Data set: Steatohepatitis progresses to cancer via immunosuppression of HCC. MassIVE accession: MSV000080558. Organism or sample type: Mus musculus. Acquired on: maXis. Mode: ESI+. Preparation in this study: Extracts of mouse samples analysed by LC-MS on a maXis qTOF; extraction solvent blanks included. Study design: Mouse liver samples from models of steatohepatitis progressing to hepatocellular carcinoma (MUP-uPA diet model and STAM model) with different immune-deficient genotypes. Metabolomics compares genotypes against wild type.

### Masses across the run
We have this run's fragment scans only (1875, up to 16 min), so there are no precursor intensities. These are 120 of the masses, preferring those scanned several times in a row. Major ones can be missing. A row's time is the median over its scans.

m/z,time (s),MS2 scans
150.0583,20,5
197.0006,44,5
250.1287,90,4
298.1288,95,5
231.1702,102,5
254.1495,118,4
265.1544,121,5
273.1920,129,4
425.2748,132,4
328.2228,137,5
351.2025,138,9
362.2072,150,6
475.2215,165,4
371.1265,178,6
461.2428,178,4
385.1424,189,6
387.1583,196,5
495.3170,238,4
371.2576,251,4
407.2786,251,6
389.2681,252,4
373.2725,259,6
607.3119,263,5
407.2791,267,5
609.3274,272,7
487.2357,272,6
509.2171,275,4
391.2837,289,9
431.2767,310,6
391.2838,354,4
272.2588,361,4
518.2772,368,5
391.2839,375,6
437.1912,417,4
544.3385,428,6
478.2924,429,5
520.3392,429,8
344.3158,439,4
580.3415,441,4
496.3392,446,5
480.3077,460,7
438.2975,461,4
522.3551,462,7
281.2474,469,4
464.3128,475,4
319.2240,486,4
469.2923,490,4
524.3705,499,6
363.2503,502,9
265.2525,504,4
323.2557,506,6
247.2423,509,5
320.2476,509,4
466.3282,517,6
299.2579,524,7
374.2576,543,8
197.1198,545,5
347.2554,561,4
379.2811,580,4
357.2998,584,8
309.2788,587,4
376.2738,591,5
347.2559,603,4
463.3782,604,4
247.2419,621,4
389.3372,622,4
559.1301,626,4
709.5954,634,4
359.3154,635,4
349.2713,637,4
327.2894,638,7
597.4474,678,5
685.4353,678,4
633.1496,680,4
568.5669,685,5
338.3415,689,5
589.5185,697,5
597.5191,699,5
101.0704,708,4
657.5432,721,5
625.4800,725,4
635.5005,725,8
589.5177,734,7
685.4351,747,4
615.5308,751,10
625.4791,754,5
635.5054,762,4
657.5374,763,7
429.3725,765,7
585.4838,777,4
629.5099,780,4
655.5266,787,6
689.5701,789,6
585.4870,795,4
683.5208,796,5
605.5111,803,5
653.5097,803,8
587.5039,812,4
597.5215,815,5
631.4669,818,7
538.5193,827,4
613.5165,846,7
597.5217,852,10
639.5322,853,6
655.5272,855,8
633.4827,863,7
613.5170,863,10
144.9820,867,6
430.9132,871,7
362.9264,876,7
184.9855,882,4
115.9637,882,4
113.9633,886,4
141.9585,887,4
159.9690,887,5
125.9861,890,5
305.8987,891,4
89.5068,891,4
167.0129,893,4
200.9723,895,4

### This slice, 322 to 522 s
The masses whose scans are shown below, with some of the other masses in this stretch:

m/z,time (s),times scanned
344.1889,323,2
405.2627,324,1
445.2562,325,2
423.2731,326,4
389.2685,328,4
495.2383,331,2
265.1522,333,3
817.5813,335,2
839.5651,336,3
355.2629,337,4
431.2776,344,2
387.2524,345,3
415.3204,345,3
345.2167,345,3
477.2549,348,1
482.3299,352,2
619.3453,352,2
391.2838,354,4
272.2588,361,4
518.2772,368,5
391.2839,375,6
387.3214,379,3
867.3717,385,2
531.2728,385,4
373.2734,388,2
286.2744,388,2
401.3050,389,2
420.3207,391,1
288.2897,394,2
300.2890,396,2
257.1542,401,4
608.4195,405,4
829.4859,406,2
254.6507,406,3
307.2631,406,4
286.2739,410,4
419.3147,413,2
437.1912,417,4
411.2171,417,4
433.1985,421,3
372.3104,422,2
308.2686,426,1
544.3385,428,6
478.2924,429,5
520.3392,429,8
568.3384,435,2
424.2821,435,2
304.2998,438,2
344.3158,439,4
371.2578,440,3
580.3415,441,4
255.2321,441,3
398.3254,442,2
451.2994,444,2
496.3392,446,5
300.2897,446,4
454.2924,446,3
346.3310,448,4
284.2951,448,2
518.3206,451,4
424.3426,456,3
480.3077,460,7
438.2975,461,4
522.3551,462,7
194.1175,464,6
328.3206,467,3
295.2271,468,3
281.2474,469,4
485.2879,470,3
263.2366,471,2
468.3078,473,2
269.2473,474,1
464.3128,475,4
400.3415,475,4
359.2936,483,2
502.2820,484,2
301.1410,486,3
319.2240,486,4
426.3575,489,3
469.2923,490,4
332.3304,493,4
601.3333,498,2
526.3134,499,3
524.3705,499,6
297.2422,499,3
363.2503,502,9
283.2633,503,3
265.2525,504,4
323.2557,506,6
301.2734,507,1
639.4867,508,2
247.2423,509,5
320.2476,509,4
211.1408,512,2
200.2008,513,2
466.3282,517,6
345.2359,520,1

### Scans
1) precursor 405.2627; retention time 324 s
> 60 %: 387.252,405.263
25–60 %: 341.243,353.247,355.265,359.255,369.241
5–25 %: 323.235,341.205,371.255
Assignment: Ion formula C24H37O5+; adduct and structure open.
Fragment ions:
  323.235 C23H31O+
  359.255 C23H35O3+ (loss of CH2O2)
  369.241 C24H33O3+ (loss of 2 H2O)
  387.252 C24H35O4+ (loss of H2O)
  405.263 precursor

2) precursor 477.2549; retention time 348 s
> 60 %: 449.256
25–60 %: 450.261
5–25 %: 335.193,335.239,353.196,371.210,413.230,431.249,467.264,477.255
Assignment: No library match. No formula scored well. Neutral losses: CO to 449.256, CH2O2 to 431.249.

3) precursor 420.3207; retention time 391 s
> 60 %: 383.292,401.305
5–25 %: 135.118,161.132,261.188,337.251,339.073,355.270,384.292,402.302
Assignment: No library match. Ranked ion formulas (unconfirmed): C24H42N3O3+ 0.17. Low-mass fragments fit 135.118 C10H15+.

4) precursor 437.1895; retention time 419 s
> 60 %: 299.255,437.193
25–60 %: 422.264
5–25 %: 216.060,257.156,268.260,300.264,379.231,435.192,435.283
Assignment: Tentative composition C24H30NaO6+. Another ion of the same compound would help confirm this. Some main peaks are unassigned, so the spectrum may be mixed.

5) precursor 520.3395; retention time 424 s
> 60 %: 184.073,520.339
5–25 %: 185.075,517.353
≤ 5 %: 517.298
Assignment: Likely formula C26H50NO7P ([M+H]+, ion C26H51NO7P+).
Fragment ions:
  184.073 C5H15NO4P+
  520.339 precursor

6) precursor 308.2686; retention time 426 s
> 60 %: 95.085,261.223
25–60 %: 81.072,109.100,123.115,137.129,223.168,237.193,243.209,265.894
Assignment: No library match. Ranked ion formulas (unconfirmed): C18H34N3O+ 0.15.

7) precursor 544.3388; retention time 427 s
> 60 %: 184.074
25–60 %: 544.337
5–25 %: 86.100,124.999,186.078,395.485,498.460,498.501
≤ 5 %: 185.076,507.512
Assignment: Likely formula C28H50NO7P ([M+H]+, ion C28H51NO7P+).
Fragment ions:
  124.999 C2H6O4P+
  544.337 precursor

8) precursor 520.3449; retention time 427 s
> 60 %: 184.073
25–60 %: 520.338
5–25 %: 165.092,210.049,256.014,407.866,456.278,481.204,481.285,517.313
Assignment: Tentatively the lipid LPC 18:2 (C26H50NO7P, [M+H]+). This scan alone may not settle the call.
Fragment ions:
  165.092 C10H13O2+
  184.073 C5H15NO4P+
  520.338 precursor

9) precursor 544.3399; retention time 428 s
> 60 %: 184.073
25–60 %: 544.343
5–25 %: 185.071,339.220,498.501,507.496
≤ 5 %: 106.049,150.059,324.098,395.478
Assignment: Likely formula C28H50NO7P ([M+H]+, ion C28H51NO7P+). Class: Glycerophospholipids.
Fragment ions:
  106.049 C3H8NO3+
  184.073 C5H15NO4P+
  544.343 precursor

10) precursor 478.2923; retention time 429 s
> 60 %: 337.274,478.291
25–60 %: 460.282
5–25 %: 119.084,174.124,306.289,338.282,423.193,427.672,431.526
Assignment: Tentative composition C23H45NO7P+. Class: Glycerophospholipids.
Fragment ions:
  119.084 C9H11+
  337.274 C21H37O3+ (loss of C2H8NO4P)
  338.282 C17H41NO3P+ (loss of C6H4O4)
  460.282 C23H43NO6P+ (loss of H2O)
  478.291 precursor

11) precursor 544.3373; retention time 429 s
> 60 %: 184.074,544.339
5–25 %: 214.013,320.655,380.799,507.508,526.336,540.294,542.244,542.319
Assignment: Likely formula C28H50NO7P ([M+H]+, ion C28H51NO7P+). This scan alone may not settle the call.

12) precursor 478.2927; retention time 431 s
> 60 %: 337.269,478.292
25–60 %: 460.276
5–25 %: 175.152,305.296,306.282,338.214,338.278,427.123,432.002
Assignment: Probably LPE 18:2, C23H44NO7P, as [M+H]+.

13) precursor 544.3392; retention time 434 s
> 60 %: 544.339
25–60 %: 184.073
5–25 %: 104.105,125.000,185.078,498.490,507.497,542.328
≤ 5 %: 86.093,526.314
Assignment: Tentatively the lipid LPC 20:4 (C28H50NO7P, [M+H]+).
Fragment ions:
  125.000 C2H6O4P+
  184.073 C5H15NO4P+
  544.339 precursor

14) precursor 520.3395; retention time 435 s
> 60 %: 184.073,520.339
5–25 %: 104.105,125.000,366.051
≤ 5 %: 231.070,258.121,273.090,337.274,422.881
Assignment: Tentatively the lipid LPC 18:2 (C26H50NO7P, [M+H]+).
Fragment ions:
  104.105 C5H14NO+
  125.000 C2H6O4P+
  184.073 C5H15NO4P+
  337.274 C21H37O3+ (loss of C5H14NO4P)
  520.339 precursor

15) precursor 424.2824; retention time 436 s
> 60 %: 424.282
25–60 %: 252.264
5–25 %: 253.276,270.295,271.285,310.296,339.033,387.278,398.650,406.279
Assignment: Tentative composition C20H43NO6P+. This scan alone may not settle the call.

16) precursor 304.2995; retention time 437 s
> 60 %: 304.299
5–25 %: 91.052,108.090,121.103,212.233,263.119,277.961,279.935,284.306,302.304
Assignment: Tentative composition C21H38N+.

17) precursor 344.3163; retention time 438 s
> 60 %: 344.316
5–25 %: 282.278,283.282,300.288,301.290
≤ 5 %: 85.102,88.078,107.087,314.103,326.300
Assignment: Tentative composition C20H42NO3+.

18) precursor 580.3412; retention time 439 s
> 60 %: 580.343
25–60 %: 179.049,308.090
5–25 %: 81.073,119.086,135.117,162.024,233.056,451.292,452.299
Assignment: Tentative composition C30H50N3O6S+.
Chance of each structure for C30H49N3O6S [M+H]+:
  CC(C)=CCCC(C)=CCCC(C)=CCCC(C)=CCSCC(NC(=O)CCC(N)C(=O)O)C(=O)NCC(=O)O, p=0.38
  CC(C)=CCCC(C)=CCCC(C)=CCCC(C)=CCNC(CCC(=O)NC(CS)C(=O)NCC(=O)O)C(=O)O, p=0.14
  something else, p=0.48
Fragment ions:
  119.086 C9H11+
  135.117 C10H15+
  580.343 precursor

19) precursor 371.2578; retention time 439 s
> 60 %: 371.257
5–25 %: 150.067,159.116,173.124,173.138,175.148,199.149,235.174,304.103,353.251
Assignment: Tentative composition C24H35O3+.

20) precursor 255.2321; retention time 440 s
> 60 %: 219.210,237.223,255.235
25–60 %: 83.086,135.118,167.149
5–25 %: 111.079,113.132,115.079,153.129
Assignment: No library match. Ranked ion formulas (unconfirmed): C16H31O2+ 0.91. Assuming C16H31O2+: assigned product ions: 237.223 C16H29O+, 219.210 C16H27+, 153.129 C10H17O+, 135.118 C10H15+, 113.132 C8H17+, 111.079 C7H11O+, 83.086 C6H11+. Neutral losses: H2O to 237.223, 2 H2O to 219.210.

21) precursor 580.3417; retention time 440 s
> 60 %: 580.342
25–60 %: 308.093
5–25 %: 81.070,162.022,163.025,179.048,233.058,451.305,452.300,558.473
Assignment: Likely formula C30H49N3O6S ([M+H]+, ion C30H50N3O6S+).
Chance of each structure for C30H49N3O6S [M+H]+:
  CC(C)=CCCC(C)=CCCC(C)=CCCC(C)=CCSCC(NC(=O)CCC(N)C(=O)O)C(=O)NCC(=O)O, p=0.38
  CC(C)=CCCC(C)=CCCC(C)=CCCC(C)=CCNC(CCC(=O)NC(CS)C(=O)NCC(=O)O)C(=O)O, p=0.19
  something else, p=0.43
Fragment ions:
  81.070 C6H9+
  162.022 C5H8NO3S+
  580.342 precursor

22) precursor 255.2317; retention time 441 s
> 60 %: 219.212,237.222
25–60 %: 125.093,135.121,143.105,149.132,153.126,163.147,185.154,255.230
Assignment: Ion formula C16H31O2+; adduct and structure open.
Fragment ions:
  143.105 C8H15O2+ (loss of C8H16)
  153.126 C10H17O+ (loss of C6H14O)
  185.154 C11H21O2+ (loss of C5H10)
  219.212 C16H27+ (loss of 2 H2O)
  237.222 C16H29O+ (loss of H2O)
  255.230 precursor

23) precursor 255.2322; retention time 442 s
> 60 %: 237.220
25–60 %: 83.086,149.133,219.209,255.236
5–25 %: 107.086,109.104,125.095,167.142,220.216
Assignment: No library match. Ranked ion formulas (unconfirmed): C16H31O2+ 0.95. Assuming C16H31O2+: peaks explained: 237.220 C16H29O+, 219.209 C16H27+, 167.142 C11H19O+, 125.095 C8H13O+, 107.086 C8H11+, 83.086 C6H11+. Neutral losses: H2O to 237.220.

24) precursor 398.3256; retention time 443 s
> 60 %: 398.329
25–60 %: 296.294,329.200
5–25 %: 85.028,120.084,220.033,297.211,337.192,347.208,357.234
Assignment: Tentative composition C23H44NO4+. This scan alone may not settle the call. Some main peaks are unassigned, so the spectrum may be mixed.

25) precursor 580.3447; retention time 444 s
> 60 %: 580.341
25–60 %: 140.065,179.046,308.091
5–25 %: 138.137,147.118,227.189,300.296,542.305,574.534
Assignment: Tentative composition C30H50N3O6S+. This scan alone may not settle the call.
Chance of each structure for C30H49N3O6S [M+H]+:
  CC(C)=CCCC(C)=CCCC(C)=CCCC(C)=CCNC(CCC(=O)NC(CS)C(=O)NCC(=O)O)C(=O)O, p=0.24
  CC(C)=CCCC(C)=CCCC(C)=CCCC(C)=CCSCC(NC(=O)CCC(N)C(=O)O)C(=O)NCC(=O)O, p=0.14
  something else, p=0.62

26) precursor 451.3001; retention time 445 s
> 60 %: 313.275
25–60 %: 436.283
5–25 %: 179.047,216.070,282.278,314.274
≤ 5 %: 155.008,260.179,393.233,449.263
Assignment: Tentative composition C25H43N2O3S+. This scan alone may not settle the call.
Chance of each structure for C25H42N2O3S [M+H]+:
  S-[(2E,6E,10E)-geranylgeranyl]-cysteinylglycine, CC(C)=CCCC(C)=CCCC(C)=CCCC(C)=CCSCC(N)C(=O)NCC(=O)O, p=0.27
  something else, p=0.73
Fragment ions:
  216.070 C9H14NO3S+
  282.278 C18H36NO+ (loss of C7H7NO2S)
  313.275 C19H37O3+ (loss of C6H6N2S)

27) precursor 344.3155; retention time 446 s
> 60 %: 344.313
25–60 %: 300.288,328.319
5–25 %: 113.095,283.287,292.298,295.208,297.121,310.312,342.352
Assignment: Ion formula C20H42NO3+; adduct and structure open.

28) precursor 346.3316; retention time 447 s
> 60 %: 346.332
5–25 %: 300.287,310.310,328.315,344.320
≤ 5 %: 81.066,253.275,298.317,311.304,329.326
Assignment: Tentative composition C20H44NO3+.

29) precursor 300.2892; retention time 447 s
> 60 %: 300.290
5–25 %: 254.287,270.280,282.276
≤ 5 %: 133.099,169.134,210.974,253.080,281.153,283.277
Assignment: Likely formula C18H37NO2 ([M+H]+, ion C18H38NO2+).

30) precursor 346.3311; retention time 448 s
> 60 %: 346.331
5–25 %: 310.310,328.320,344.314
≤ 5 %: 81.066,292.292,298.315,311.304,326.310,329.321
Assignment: Tentative composition C20H44NO3+.

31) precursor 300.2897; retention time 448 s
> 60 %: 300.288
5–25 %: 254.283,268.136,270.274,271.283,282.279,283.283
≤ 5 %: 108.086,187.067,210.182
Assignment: Ion formula C18H38NO2+; adduct and structure open.

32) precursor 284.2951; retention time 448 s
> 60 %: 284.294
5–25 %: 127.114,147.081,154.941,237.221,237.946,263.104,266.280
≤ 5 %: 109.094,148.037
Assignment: Tentative composition C18H38NO+.

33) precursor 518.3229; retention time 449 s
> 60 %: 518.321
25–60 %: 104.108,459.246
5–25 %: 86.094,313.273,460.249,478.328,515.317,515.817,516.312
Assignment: Tentatively the lipid LPC 16:0 (C24H50NO7P, [M+Na]+).
Fragment ions:
  104.108 C5H14NO+
  313.273 C19H37O3+
  459.246 C21H41NaO7P+ (loss of C3H9N)
  518.321 precursor

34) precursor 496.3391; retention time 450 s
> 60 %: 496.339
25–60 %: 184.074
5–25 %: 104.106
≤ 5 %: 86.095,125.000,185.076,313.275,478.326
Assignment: Appears at about the same time as scan 33, and the two masses fit one molecule, C24H50NO7P, as [M+Na]+ there and [M+H]+ here. LPC 16:0, C24H50NO7P, [M+H]+; lysophosphatidylcholine by its class-specific fragments.
Fragment ions:
  104.106 C5H14NO+
  125.000 C2H6O4P+
  313.275 C19H37O3+ (loss of C5H14NO4P)
  478.326 C24H49NO6P+ (loss of H2O)
  496.339 precursor

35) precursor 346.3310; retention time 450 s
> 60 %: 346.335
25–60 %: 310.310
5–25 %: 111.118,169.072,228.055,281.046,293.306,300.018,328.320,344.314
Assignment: Tentative composition C20H44NO3+.

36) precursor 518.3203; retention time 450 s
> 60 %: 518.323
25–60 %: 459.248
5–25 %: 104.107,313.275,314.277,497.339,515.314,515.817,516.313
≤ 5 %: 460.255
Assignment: Elutes with scan 34, and the two masses fit one molecule, C24H50NO7P, as [M+H]+ there and [M+Na]+ here. Tentatively the lipid LPC 16:0 (C24H50NO7P, [M+Na]+).
Fragment ions:
  104.107 C5H14NO+
  313.275 C19H37O3+
  459.248 C21H41NaO7P+ (loss of C3H9N)
  518.323 precursor

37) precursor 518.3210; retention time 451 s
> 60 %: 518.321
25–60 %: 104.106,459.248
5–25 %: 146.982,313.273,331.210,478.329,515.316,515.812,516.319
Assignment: Comes out with scan 34, and together they fit one molecule, C24H50NO7P, as [M+H]+ there and [M+Na]+ here. Tentatively the lipid LPC 16:0 (C24H50NO7P, [M+Na]+).
Fragment ions:
  104.106 C5H14NO+
  313.273 C19H37O3+
  459.248 C21H41NaO7P+ (loss of C3H9N)
  518.321 precursor

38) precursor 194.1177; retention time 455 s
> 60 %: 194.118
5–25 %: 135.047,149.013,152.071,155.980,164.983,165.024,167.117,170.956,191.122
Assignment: Tentative composition C11H16NO2+.

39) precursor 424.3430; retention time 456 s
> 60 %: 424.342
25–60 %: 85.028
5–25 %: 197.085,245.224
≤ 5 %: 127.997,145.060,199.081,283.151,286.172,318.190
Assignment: Tentative composition C25H46NO4+. This scan alone may not settle the call.

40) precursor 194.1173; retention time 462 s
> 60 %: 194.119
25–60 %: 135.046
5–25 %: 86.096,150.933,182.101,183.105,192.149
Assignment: Ion formula C11H16NO2+; adduct and structure open. This scan alone may not settle the call.

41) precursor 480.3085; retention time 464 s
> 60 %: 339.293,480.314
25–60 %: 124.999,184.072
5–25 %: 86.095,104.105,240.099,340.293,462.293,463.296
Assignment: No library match. No formula scored well. Neutral losses: C2H8NO4P to 339.293.

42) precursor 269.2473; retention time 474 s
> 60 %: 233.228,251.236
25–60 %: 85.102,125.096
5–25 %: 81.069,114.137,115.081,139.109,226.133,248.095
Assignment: Ion formula C17H33O2+; adduct and structure open.
Fragment ions:
  81.069 C6H9+ (loss of C11H24O2)
  85.102 C6H13+ (loss of C11H20O2)
  125.096 C8H13O+ (loss of C9H20O)
  233.228 C17H29+ (loss of 2 H2O)
  251.236 C17H31O+ (loss of H2O)

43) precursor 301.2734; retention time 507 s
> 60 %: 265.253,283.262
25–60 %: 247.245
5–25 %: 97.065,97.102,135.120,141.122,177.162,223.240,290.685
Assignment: Ion formula C18H37O3+; adduct and structure open.
Chance of each structure for C18H36O3 [M+H]+:
  10(S)-Hydroxyoctadecanoic acid, CCCCCCCCC(O)CCCCCCCCC(=O)O, p=0.06
  8-hydroxyoctadecanoic acid, CCCCCCCCCCC(O)CCCCCCC(=O)O, p=0.05
  something else, p=0.89
Fragment ions:
  97.065 C6H9O+
  97.102 C7H13+
  223.240 C16H31+ (loss of C2H6O3)
  265.253 C18H33O+ (loss of 2 H2O)
  283.262 C18H35O2+ (loss of H2O)

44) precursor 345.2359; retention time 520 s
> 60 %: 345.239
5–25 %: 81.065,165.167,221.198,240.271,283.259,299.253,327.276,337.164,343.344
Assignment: Ion formula C20H34NaO3+; adduct and structure open. Another ion of the same compound would help confirm this.

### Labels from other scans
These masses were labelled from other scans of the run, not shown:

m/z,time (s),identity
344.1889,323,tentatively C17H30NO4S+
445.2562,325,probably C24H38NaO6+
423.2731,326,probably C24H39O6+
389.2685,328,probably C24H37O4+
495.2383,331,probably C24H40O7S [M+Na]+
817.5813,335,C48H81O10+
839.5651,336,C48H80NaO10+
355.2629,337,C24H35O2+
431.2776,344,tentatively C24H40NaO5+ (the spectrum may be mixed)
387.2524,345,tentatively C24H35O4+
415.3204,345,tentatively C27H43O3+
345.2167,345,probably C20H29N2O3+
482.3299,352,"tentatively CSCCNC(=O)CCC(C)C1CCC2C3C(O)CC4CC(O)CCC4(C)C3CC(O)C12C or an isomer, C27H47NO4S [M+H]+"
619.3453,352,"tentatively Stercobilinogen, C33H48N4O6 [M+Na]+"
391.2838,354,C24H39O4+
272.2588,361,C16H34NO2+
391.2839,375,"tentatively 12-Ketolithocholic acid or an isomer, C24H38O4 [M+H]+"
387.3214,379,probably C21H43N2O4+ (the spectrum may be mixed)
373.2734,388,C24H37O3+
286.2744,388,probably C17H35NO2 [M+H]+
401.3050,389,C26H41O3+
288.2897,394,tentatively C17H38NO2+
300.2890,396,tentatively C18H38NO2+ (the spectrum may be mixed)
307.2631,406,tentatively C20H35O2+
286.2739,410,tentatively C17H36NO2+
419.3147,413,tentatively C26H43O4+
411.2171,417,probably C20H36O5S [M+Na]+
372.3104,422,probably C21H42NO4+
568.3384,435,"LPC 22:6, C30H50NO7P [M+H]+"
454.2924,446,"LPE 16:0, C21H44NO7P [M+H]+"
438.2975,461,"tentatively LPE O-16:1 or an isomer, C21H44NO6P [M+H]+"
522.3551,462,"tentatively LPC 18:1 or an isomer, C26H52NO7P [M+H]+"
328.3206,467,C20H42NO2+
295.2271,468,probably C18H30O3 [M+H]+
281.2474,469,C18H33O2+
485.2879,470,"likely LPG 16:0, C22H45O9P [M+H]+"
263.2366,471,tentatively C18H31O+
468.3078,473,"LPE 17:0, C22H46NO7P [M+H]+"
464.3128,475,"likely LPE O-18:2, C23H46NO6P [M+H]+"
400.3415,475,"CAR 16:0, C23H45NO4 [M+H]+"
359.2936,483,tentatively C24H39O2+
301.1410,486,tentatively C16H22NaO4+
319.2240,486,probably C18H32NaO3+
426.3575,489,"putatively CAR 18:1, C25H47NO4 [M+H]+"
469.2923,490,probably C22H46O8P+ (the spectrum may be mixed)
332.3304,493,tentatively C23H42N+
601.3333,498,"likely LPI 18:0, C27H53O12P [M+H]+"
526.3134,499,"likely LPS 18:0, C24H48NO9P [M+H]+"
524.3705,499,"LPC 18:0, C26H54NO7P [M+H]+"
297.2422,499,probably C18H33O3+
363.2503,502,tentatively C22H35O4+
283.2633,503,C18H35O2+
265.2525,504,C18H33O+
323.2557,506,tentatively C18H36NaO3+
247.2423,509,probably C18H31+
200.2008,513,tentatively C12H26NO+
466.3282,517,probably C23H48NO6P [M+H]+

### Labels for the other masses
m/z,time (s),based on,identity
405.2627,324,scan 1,C24H37O5+
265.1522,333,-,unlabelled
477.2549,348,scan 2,unlabelled
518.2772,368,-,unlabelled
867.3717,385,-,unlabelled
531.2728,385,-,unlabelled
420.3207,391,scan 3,unlabelled
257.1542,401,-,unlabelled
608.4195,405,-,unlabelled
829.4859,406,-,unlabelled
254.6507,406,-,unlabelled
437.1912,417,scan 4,tentatively C24H30NaO6+ (the spectrum may be mixed)
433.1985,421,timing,probably [M+2Na-H]+ of the molecule that gives 411.2171 (C20H36O5S)
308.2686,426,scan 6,unlabelled
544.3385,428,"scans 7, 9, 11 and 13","tentatively LPC 20:4, C28H50NO7P [M+H]+"
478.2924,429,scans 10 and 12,"likely LPE 18:2, C23H44NO7P [M+H]+"
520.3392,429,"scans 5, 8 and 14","tentatively LPC 18:2, C26H50NO7P [M+H]+"
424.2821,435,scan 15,tentatively C20H43NO6P+
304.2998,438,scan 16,tentatively C21H38N+
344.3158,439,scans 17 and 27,tentatively C20H42NO3+
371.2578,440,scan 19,tentatively C24H35O3+
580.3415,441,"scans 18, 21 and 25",probably C30H49N3O6S [M+H]+
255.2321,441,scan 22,C16H31O2+
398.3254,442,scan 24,tentatively C23H44NO4+ (the spectrum may be mixed)
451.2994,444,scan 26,tentatively C25H43N2O3S+
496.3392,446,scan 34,"LPC 16:0, C24H50NO7P [M+H]+"
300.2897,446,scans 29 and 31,probably C18H37NO2 [M+H]+
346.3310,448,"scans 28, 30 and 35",tentatively C20H44NO3+
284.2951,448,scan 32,tentatively C18H38NO+
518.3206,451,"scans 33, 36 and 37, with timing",probably [M+Na]+ of the molecule that gives 496.3392 (LPC 16:0)
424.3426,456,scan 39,tentatively C25H46NO4+
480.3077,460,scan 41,unlabelled
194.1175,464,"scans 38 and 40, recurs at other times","tentatively C11H16NO2+ (perhaps background, or a peak's tail)"
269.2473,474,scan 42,C17H33O2+
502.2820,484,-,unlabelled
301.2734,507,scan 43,C18H37O3+
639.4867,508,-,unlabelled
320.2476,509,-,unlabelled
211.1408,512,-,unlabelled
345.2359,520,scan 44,probably C20H34NaO3+

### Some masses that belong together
- At 417 s, 2 masses probably come from one molecule, C20H36O5S: 411.2171 [M+Na]+ and 433.1985 [M+2Na-H]+.
- At 446 s, 2 masses probably come from one molecule, LPC 16:0 (C24H50NO7P): 496.3392 [M+H]+ and 518.3206 [M+Na]+.